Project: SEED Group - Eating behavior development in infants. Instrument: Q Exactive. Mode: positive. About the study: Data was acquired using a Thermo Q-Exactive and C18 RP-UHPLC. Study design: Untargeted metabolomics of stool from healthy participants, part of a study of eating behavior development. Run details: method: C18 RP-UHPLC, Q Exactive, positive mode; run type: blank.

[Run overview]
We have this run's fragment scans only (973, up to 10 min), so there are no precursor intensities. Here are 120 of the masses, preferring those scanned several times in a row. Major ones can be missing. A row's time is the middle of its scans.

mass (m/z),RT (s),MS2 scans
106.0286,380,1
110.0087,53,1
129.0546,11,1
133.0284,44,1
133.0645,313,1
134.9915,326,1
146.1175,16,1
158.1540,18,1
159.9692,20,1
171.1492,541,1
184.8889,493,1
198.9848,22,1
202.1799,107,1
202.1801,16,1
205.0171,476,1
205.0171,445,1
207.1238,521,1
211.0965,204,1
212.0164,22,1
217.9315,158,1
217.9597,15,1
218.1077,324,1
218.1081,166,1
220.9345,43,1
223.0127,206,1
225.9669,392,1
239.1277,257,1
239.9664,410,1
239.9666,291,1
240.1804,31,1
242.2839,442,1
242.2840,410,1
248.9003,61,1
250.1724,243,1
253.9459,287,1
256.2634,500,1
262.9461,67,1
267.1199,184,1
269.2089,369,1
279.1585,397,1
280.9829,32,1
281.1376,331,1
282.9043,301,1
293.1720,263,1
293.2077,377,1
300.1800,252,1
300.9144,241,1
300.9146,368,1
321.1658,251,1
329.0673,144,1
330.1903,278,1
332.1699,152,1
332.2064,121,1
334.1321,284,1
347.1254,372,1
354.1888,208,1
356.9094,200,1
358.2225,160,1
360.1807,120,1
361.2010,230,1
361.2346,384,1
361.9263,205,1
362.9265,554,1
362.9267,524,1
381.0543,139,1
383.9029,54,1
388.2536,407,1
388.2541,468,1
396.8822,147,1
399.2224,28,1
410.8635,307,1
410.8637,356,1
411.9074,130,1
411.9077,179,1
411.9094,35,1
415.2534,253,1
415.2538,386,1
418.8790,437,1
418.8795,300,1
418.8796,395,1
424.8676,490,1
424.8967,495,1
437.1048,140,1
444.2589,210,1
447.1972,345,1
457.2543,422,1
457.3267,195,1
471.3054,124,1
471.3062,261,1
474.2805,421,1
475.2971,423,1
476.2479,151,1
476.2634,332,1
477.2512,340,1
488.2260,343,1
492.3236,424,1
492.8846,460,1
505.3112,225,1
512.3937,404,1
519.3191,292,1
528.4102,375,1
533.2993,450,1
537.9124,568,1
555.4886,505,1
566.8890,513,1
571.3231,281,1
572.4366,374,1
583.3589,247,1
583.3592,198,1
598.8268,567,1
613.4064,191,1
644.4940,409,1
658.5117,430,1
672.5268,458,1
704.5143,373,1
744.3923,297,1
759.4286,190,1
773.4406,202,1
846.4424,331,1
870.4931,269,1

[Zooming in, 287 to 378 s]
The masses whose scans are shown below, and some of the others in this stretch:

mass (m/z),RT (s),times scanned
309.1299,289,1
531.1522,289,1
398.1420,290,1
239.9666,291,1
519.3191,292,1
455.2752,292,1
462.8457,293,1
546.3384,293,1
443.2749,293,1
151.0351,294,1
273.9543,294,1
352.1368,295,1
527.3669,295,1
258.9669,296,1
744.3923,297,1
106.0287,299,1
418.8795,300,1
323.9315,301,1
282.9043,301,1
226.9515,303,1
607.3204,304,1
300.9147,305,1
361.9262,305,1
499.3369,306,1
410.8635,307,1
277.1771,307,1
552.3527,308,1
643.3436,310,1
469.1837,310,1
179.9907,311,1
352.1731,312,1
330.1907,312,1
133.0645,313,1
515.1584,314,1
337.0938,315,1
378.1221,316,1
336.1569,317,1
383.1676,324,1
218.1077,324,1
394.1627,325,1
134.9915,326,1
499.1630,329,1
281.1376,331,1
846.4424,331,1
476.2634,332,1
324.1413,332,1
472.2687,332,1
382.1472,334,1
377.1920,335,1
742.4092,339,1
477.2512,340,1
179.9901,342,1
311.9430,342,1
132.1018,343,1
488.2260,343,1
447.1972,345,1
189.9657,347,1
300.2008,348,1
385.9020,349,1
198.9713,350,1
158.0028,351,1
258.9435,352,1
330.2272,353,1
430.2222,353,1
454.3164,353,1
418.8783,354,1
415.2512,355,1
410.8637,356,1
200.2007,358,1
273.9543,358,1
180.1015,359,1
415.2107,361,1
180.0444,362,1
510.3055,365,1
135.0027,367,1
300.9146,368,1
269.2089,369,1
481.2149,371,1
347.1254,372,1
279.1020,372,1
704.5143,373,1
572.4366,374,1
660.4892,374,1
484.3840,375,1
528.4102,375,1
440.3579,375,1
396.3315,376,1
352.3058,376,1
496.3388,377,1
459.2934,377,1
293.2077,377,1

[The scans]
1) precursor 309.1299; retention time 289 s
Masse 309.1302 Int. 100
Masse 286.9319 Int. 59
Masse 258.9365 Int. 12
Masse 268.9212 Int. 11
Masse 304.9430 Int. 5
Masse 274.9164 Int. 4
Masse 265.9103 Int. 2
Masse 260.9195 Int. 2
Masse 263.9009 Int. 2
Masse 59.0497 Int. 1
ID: Ion formula probably C14H22NaO6+. Another ion of the same compound would help confirm this.

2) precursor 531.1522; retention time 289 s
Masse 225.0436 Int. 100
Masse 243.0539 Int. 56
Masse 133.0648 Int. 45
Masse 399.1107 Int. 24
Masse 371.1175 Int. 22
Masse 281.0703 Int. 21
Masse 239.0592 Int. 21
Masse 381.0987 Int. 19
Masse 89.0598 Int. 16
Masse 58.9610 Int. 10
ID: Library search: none. No confident formula. Neutral losses: C5H8O4 to 399.1107. Fragments with one fitting formula: 89.0598 C4H9O2+.

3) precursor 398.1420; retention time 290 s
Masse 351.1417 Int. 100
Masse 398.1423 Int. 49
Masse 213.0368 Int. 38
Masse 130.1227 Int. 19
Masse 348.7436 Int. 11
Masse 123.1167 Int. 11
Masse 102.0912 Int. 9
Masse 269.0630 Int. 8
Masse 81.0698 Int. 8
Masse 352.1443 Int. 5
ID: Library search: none. Formula candidates: C22H24NO4S+ 0.38; C16H25NNaO9+ 0.19. Fragments with one fitting formula: 130.1227 C7H16NO+, 123.1167 C9H15+, 81.0698 C6H9+.

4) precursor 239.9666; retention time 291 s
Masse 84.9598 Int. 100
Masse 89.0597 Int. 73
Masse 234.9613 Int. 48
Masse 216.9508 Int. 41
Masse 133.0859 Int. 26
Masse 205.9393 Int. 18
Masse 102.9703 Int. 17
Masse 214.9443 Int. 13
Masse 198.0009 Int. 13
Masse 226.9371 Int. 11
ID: Reads as calcium adduct ion (CaC3H6NO9+). Confidence 0.56.

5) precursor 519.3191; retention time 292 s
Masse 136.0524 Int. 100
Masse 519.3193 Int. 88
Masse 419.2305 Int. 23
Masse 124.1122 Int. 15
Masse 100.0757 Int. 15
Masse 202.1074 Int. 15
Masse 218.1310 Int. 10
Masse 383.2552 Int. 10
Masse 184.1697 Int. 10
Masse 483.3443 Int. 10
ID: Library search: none. Formula candidates: C25H48N2O7P+ 0.11. Fragments with one fitting formula: 124.1122 C8H14N+, 100.0757 C5H10NO+.

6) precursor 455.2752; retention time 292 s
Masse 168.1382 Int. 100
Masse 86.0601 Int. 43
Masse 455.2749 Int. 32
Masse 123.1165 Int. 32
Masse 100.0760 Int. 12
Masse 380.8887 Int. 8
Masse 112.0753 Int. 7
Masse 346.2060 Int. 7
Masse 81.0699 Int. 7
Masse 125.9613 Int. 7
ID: Ion formula probably C26H40NaO5+. Another ion of the same compound would help confirm this. Much of the strong signal is not assigned to this ion.

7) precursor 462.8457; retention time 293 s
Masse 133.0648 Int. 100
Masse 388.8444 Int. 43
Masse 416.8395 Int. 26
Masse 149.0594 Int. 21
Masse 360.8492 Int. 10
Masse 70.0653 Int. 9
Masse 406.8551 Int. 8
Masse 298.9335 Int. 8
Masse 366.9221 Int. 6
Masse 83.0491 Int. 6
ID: Reads as inorganic or metal-containing ion. Confidence 0.80.

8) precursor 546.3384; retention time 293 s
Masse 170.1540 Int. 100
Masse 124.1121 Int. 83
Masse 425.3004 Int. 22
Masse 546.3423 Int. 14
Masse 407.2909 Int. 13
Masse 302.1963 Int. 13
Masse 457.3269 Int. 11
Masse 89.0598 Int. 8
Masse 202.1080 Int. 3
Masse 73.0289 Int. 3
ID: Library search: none. Formula candidates: C26H48N3O9+ 0.14. Fragments with one fitting formula: 170.1540 C10H20NO+, 124.1121 C8H14N+, 89.0598 C4H9O2+.

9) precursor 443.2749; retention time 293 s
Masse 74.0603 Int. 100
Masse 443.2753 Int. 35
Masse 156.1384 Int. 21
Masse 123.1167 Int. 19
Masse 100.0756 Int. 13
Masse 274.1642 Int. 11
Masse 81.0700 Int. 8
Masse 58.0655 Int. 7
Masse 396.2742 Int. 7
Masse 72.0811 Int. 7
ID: C22H39N2O7+; most likely C22H38N2O7 as [M+H]+. No structure assigned. Confidence 0.77.
Fragment ions:
443.2753 C22H39N2O7+ precursor
274.1642 C13H24NO5+
156.1384 C9H18NO+
123.1167 C9H15+
100.0756 C5H10NO+
81.0700 C6H9+
74.0603 C3H8NO+
72.0811 C4H10N+
58.0655 C3H8N+

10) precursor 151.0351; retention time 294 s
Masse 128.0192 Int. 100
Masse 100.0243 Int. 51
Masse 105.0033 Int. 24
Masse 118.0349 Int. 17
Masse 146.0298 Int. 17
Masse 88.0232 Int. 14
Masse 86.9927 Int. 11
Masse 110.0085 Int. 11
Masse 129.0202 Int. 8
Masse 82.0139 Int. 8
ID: Reads as magnesium adduct ion (MgC5H7N2O2+). Confidence 0.79.

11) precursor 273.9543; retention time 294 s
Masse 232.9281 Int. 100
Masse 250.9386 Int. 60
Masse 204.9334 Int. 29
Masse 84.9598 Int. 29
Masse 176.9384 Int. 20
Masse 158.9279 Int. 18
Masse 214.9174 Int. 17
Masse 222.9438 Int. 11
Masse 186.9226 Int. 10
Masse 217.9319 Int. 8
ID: Reads as inorganic or metal-containing ion. Confidence 0.80.

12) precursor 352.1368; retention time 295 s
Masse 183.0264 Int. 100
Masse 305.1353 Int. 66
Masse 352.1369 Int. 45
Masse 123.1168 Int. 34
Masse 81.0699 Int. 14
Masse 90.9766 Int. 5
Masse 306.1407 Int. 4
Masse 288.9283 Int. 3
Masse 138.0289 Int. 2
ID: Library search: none. Formula candidates: C15H23NNaO7+ 0.13. Fragments with one fitting formula: 123.1168 C9H15+, 81.0699 C6H9+.

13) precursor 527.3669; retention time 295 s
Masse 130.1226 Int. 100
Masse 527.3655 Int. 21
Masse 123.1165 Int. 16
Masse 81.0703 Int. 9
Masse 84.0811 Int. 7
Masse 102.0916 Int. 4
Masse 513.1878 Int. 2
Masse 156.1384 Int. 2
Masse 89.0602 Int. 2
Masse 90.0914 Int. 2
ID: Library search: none. Formula candidates: C28H51N2O7+ 0.18. Fragments with one fitting formula: 130.1226 C7H16NO+, 123.1165 C9H15+, 84.0811 C5H10N+, 81.0703 C6H9+.

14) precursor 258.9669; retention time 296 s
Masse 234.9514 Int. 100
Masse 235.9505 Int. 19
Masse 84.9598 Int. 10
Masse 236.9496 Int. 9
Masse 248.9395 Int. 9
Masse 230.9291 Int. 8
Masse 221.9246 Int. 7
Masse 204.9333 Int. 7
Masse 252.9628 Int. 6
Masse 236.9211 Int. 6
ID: Reads as inorganic or metal-containing ion. Confidence 0.80.

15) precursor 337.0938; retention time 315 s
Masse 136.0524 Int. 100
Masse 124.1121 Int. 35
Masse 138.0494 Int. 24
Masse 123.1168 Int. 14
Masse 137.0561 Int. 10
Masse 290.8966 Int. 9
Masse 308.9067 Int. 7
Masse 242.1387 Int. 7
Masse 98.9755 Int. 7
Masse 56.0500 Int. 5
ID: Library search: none. No confident formula. Fragments with one fitting formula: 124.1121 C8H14N+, 123.1168 C9H15+, 56.0500 C3H6N+.

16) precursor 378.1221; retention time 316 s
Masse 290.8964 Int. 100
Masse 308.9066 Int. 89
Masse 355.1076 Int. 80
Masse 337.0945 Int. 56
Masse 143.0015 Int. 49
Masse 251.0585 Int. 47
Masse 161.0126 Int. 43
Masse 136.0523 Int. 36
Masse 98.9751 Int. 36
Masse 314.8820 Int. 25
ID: Reads as metal adduct ion. Confidence 0.61.

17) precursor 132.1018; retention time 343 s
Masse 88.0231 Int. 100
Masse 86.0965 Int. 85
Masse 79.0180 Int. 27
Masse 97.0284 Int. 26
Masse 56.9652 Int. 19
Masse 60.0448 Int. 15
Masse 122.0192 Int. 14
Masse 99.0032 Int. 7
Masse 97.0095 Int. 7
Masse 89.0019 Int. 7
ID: C6H14NO2+; most likely C6H13NO2 as [M+H]+. No structure assigned. Much of the strong signal is not assigned to this ion.

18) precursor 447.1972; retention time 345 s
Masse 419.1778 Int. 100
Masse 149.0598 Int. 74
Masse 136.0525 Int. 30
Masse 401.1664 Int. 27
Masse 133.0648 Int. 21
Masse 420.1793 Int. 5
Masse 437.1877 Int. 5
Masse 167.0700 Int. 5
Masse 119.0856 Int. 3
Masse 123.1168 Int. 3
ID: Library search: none. Formula candidates: C19H31N2O10+ 0.37.

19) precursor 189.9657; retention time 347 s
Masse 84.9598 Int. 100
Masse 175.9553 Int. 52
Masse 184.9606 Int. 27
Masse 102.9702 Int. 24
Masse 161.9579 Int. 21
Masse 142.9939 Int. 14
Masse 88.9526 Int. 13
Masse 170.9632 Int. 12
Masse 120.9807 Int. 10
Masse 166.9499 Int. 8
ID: Reads as inorganic or metal-containing ion. Confidence 0.80.

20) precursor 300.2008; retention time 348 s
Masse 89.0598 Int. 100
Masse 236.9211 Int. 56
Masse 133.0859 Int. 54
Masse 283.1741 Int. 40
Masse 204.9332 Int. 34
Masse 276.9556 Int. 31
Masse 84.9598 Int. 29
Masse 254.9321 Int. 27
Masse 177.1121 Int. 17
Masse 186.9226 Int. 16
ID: [M+NH4]+ of C12H26O7, probably Hexaethylene glycol, OCCOCCOCCOCCOCCOCCO. Much of the strong signal is not assigned to this ion.

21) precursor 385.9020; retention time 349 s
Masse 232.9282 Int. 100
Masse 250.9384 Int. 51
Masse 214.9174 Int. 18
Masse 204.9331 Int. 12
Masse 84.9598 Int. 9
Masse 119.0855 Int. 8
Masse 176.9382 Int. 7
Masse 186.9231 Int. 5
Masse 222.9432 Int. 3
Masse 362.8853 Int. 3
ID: Reads as inorganic or metal-containing ion. Confidence 0.80.

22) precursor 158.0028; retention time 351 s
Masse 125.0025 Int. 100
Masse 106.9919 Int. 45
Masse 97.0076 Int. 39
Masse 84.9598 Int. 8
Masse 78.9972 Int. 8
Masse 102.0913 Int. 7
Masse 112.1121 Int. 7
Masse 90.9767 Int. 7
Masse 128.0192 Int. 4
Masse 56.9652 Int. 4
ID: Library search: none. No confident formula.

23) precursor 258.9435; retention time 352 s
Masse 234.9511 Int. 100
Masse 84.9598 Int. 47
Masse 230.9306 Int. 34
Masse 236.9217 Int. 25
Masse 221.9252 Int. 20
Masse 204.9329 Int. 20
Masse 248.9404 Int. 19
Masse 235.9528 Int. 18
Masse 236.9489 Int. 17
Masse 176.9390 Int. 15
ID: Reads as inorganic or metal-containing ion. Confidence 0.80.

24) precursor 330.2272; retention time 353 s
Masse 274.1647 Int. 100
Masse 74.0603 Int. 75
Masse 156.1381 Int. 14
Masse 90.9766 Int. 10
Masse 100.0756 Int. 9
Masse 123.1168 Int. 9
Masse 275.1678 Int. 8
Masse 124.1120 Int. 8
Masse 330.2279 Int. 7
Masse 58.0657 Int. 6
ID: C17H32NO5+; most likely C17H31NO5 as [M+H]+. No structure assigned. Confidence 0.87.
Possible structures for C17H31NO5 [M+H]+ (probability):
CC(=O)CC(=O)OC1CC(C)(C)N(OCC(C)(C)O)C(C)(C)C1 0.16
CC(C)(C)OC(=O)CCC(=O)OC1CC(C)(C)N(O)C(C)(C)C1 (in silico) 0.15
not listed 0.69
Fragment ions:
330.2279 C17H32NO5+ precursor
274.1647 C13H24NO5+
156.1381 C9H18NO+
124.1120 C8H14N+
123.1168 C9H15+
100.0756 C5H10NO+
74.0603 C3H8NO+
58.0657 C3H8N+

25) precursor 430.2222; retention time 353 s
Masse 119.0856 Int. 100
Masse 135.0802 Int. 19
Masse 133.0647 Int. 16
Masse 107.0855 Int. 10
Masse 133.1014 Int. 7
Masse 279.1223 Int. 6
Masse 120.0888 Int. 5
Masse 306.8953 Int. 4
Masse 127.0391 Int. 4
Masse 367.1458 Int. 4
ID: C24H32NO6+; most likely C24H28O6 as [M+NH4]+. No structure assigned. Confidence 0.82.
Fragment ions:
279.1223 C15H19O5+
135.0802 C9H11O+
133.1014 C10H13+
133.0647 C9H9O+
127.0391 C6H7O3+
119.0856 C9H11+
107.0855 C8H11+

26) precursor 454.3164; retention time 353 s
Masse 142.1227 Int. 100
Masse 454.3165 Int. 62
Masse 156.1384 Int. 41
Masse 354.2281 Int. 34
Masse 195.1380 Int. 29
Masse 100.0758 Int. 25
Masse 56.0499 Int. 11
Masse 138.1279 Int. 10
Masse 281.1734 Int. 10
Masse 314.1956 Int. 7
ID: C25H44NO6+; most likely C25H43NO6 as [M+H]+. No structure assigned. Confidence 0.77.
Fragment ions:
454.3165 C25H44NO6+ precursor
354.2281 C19H32NO5+
314.1956 C16H28NO5+
281.1734 C16H25O4+
195.1380 C12H19O2+
156.1384 C9H18NO+
142.1227 C8H16NO+
138.1279 C9H16N+
100.0758 C5H10NO+
56.0499 C3H6N+

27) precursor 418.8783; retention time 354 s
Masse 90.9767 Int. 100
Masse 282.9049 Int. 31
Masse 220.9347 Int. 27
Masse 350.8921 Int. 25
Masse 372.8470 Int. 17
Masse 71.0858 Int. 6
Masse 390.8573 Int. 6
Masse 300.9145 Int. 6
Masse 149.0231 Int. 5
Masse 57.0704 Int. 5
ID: Reads as inorganic or metal-containing ion. Confidence 0.80.

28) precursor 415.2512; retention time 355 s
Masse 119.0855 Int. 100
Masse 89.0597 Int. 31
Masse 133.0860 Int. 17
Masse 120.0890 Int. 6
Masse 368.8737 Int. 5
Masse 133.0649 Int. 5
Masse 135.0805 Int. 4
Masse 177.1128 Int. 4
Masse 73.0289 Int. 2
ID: [M+H]+ of C18H38O10, probably Nonaethylene glycol, OCCOCCOCCOCCOCCOCCOCCOCCOCCO. Confidence 0.85. Likely class: Organooxygen compounds.
Possible structures for C18H38O10 [M+H]+ (probability):
Nonaethylene glycol, OCCOCCOCCOCCOCCOCCOCCOCCOCCO 0.85
not listed 0.15
Fragment ions:
133.0860 C6H13O3+ (piece *CCOCCOCCO)
133.0649 C9H9O+
119.0855 C9H11+
89.0597 C4H9O2+ (piece *CCOCCO)

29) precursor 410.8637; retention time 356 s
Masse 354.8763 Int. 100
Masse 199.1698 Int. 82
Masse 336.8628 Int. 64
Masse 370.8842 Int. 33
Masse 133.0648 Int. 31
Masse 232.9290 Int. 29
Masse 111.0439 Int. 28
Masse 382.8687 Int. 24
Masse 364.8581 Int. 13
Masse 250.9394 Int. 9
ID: Reads as inorganic or metal-containing ion. Confidence 0.80.

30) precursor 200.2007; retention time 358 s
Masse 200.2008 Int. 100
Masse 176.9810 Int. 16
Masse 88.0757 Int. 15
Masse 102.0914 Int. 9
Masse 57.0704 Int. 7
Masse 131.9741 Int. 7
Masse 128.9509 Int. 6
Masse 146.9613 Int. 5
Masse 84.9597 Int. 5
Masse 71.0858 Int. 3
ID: C12H26NO+; most likely C12H25NO as [M+H]+. No structure assigned.

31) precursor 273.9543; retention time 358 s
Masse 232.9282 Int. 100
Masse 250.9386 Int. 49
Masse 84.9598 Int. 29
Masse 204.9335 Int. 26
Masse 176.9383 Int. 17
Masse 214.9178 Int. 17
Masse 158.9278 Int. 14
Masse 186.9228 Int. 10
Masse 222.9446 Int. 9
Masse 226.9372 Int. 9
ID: Reads as inorganic or metal-containing ion. Confidence 0.80.

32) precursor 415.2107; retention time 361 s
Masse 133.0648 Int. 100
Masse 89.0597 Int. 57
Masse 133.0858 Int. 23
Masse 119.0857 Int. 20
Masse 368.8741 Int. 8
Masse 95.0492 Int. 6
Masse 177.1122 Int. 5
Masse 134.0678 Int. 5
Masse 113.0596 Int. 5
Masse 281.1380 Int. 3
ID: [M+H]+ of C24H30O6; a weak lead is Dimethyldibenzylidene sorbitol, Cc1ccc(C2OC3COC(c4ccc(C)c(C)c4)OC3C(C(O)CO)O2)cc1C or something close to it. Confidence 0.58.
Possible structures for C24H30O6 [M+H]+ (probability):
Dimethyldibenzylidene sorbitol, Cc1ccc(C2OC3COC(c4ccc(C)c(C)c4)OC3C(C(O)CO)O2)cc1C 0.31
CCc1ccc(C2OC3COC(c4ccc(CC)cc4)OC3C(C(O)CO)O2)cc1 0.08
Cc1ccc(C2OC3COC(c4ccc(C)cc4C)OC3C(C(O)CO)O2)c(C)c1 0.06
Cc1cc(C)cc(C2OC3COC(c4cc(C)cc(C)c4)OC3C(C(O)CO)O2)c1 0.05
Cc1ccc(C2OCC(C(O)C(O)C3COC(c4ccc(C)c(C)c4)O3)O2)cc1C 0.04
not listed 0.46
Fragment ions:
133.0648 C9H9O+
119.0857 C9H11+
113.0596 C6H9O2+
95.0492 C6H7O+

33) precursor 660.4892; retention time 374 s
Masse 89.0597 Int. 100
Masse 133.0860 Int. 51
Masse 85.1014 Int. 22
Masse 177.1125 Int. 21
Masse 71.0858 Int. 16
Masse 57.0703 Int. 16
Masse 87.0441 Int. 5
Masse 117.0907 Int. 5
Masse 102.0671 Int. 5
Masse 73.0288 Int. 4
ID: [M+NH4]+ of C32H66O12; a weak lead is CCCCCCCCCCOCCOCCOCCOCCOCCOCCOCCOCCOCCOCCOCCO or something close to it. Confidence 0.61. Likely class: Organooxygen compounds.
Fragment ions:
177.1125 C8H17O4+
133.0860 C6H13O3+
117.0907 C6H13O2+
89.0597 C4H9O2+
87.0441 C4H7O2+
85.1014 C6H13+
73.0288 C3H5O2+
71.0858 C5H11+
57.0703 C4H9+

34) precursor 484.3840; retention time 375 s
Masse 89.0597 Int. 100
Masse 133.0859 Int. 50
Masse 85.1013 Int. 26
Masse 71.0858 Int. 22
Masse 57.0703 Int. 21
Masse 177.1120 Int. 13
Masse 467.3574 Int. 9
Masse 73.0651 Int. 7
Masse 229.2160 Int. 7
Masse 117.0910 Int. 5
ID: [M+NH4]+ of C24H50O8; a weak lead is CCCCCCCCCCOCCOCCOCCOCCOCCOCCOCCO or something close to it. Confidence 0.68. Likely class: Organooxygen compounds.
Fragment ions:
467.3574 C24H51O8+
229.2160 C14H29O2+
177.1120 C8H17O4+
133.0859 C6H13O3+
117.0910 C6H13O2+
89.0597 C4H9O2+
85.1013 C6H13+
73.0651 C4H9O+
71.0858 C5H11+
57.0703 C4H9+

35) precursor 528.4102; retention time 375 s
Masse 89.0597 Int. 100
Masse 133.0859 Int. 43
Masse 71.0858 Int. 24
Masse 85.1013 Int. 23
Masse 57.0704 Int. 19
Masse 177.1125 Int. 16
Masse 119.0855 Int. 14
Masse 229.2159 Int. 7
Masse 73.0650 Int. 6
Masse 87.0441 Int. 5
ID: Likely CCCCCCCCCCOCCOCCOCCOCCOCCOCCOCCOCCO or a close isomer (C26H54O9, [M+NH4]+). Confidence 0.71.
Fragment ions:
229.2159 C14H29O2+
177.1125 C8H17O4+
133.0859 C6H13O3+
119.0855 C9H11+
89.0597 C4H9O2+
87.0441 C4H7O2+
85.1013 C6H13+
73.0650 C4H9O+
71.0858 C5H11+
57.0704 C4H9+

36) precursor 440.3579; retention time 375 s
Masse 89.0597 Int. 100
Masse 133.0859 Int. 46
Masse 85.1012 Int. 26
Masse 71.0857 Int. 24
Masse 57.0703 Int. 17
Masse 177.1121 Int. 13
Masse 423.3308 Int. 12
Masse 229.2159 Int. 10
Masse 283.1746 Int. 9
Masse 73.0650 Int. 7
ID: [M+NH4]+ of C22H46O7; a weak lead is CCCCCCCCCCOCCOCCOCCOCCOCCOCCO or something close to it. Confidence 0.64. Likely class: Organooxygen compounds.
Fragment ions:
423.3308 C22H47O7+
283.1746 C12H27O7+
229.2159 C14H29O2+
177.1121 C8H17O4+
133.0859 C6H13O3+
89.0597 C4H9O2+
85.1012 C6H13+
73.0650 C4H9O+
71.0857 C5H11+
57.0703 C4H9+

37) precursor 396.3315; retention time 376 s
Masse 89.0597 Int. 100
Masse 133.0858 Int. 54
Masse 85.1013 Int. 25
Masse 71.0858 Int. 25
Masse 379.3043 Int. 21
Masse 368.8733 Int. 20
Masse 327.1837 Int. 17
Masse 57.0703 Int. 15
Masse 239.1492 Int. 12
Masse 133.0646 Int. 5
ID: [M+NH4]+ of C20H42O6; a weak lead is 2-[2-[2-[2-(2-decoxyethoxy)ethoxy]ethoxy]ethoxy]ethanol, CCCCCCCCCCOCCOCCOCCOCCOCCO or something close to it. Confidence 0.50. Likely class: Organooxygen compounds.
Fragment ions:
379.3043 C20H43O6+
239.1492 C10H23O6+
133.0858 C6H13O3+
133.0646 C9H9O+
89.0597 C4H9O2+
85.1013 C6H13+
71.0858 C5H11+
57.0703 C4H9+

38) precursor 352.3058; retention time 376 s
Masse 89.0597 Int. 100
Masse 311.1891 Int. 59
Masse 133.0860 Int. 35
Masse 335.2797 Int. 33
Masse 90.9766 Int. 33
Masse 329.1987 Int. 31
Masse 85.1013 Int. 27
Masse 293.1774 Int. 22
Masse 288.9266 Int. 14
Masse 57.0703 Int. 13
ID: Ion formula probably C18H42NO5+. Another ion of the same compound would help confirm this. Confidence 0.52.
Fragment ions:
335.2797 C18H39O5+
85.1013 C6H13+
57.0703 C4H9+

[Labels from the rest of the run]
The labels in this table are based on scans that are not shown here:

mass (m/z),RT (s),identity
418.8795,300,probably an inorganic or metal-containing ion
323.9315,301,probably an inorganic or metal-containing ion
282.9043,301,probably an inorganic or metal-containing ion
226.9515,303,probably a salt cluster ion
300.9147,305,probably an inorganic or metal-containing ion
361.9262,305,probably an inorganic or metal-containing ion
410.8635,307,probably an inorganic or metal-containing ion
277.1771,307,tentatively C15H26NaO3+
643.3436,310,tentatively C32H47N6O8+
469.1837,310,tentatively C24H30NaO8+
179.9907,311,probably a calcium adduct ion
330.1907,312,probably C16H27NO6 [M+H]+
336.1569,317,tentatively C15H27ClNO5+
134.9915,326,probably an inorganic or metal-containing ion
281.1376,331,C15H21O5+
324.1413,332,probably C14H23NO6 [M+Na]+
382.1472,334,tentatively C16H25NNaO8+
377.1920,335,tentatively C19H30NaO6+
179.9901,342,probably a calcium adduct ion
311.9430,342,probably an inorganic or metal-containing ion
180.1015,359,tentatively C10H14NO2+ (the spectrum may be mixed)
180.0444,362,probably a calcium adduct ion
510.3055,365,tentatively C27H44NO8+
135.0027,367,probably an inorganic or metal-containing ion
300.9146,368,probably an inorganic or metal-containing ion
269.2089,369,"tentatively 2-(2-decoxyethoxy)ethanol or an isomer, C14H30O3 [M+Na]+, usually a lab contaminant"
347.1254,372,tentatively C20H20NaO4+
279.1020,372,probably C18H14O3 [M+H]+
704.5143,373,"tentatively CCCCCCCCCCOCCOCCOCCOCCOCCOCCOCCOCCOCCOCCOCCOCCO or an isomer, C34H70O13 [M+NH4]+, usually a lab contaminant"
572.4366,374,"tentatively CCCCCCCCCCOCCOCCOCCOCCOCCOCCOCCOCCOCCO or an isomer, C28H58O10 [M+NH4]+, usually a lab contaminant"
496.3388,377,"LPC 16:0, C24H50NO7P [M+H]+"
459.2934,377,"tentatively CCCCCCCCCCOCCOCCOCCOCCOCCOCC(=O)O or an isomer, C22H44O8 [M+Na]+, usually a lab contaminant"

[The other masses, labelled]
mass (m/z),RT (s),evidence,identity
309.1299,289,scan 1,tentatively C14H22NaO6+
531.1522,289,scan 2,unassigned
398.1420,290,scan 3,unassigned
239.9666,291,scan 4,probably a calcium adduct ion
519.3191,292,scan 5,unassigned
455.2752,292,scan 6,tentatively C26H40NaO5+ (the spectrum may be mixed)
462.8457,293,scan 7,probably an inorganic or metal-containing ion
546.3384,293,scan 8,unassigned
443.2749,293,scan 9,probably C22H38N2O7 [M+H]+
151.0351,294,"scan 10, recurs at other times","probably a magnesium adduct ion (perhaps background, or a peak's tail)"
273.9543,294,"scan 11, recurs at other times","probably an inorganic or metal-containing ion (perhaps background, or a peak's tail)"
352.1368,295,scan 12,unassigned
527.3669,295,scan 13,unassigned
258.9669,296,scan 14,probably an inorganic or metal-containing ion
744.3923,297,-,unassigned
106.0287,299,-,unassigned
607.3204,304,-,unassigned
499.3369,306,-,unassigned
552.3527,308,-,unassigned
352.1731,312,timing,probably [M+Na]+ of the molecule that gives 330.1907 (C16H27NO6)
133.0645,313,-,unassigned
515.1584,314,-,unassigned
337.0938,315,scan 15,unassigned
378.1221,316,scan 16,probably a metal adduct ion
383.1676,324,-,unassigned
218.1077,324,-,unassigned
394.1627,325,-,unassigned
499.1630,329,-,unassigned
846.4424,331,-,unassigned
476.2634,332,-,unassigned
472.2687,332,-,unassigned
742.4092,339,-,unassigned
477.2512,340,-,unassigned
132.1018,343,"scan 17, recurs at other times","probably C6H13NO2 [M+H]+ (the spectrum may be mixed) (perhaps background, or a peak's tail)"
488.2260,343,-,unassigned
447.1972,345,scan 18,unassigned
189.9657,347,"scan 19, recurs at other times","probably an inorganic or metal-containing ion (perhaps background, or a peak's tail)"
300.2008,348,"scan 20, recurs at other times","likely Hexaethylene glycol, C12H26O7 [M+NH4]+ (the spectrum may be mixed), usually a lab contaminant (perhaps background, or a peak's tail)"
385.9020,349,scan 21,probably an inorganic or metal-containing ion
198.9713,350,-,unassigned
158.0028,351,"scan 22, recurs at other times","unassigned (perhaps background, or a peak's tail)"
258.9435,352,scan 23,probably an inorganic or metal-containing ion
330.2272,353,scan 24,probably C17H31NO5 [M+H]+
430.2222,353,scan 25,probably C24H28O6 [M+NH4]+
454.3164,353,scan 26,probably C25H43NO6 [M+H]+
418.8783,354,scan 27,probably an inorganic or metal-containing ion
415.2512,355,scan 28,"likely Nonaethylene glycol, C18H38O10 [M+H]+, usually a lab contaminant"
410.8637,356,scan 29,probably an inorganic or metal-containing ion
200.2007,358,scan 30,probably C12H25NO [M+H]+
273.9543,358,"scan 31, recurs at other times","probably an inorganic or metal-containing ion (perhaps background, or a peak's tail)"
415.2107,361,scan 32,"tentatively Dimethyldibenzylidene sorbitol or an isomer, C24H30O6 [M+H]+"
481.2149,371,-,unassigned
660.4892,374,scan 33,"tentatively CCCCCCCCCCOCCOCCOCCOCCOCCOCCOCCOCCOCCOCCOCCO or an isomer, C32H66O12 [M+NH4]+, usually a lab contaminant"
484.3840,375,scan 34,"tentatively CCCCCCCCCCOCCOCCOCCOCCOCCOCCOCCO or an isomer, C24H50O8 [M+NH4]+, usually a lab contaminant"
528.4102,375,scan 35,"likely CCCCCCCCCCOCCOCCOCCOCCOCCOCCOCCOCCO or an isomer, C26H54O9 [M+NH4]+, usually a lab contaminant"
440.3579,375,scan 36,"tentatively CCCCCCCCCCOCCOCCOCCOCCOCCOCCO or an isomer, C22H46O7 [M+NH4]+, usually a lab contaminant"
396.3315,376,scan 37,"tentatively 2-[2-[2-[2-(2-decoxyethoxy)ethoxy]ethoxy]ethoxy]ethanol or an isomer, C20H42O6 [M+NH4]+, usually a lab contaminant"
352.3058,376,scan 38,"tentatively C18H42NO5+, in a PEG-type series, so probably a contaminant"
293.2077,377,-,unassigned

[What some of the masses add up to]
- At 312 s, 2 masses probably come from one molecule, C16H27NO6: 330.1907 [M+H]+ and 352.1731 [M+Na]+.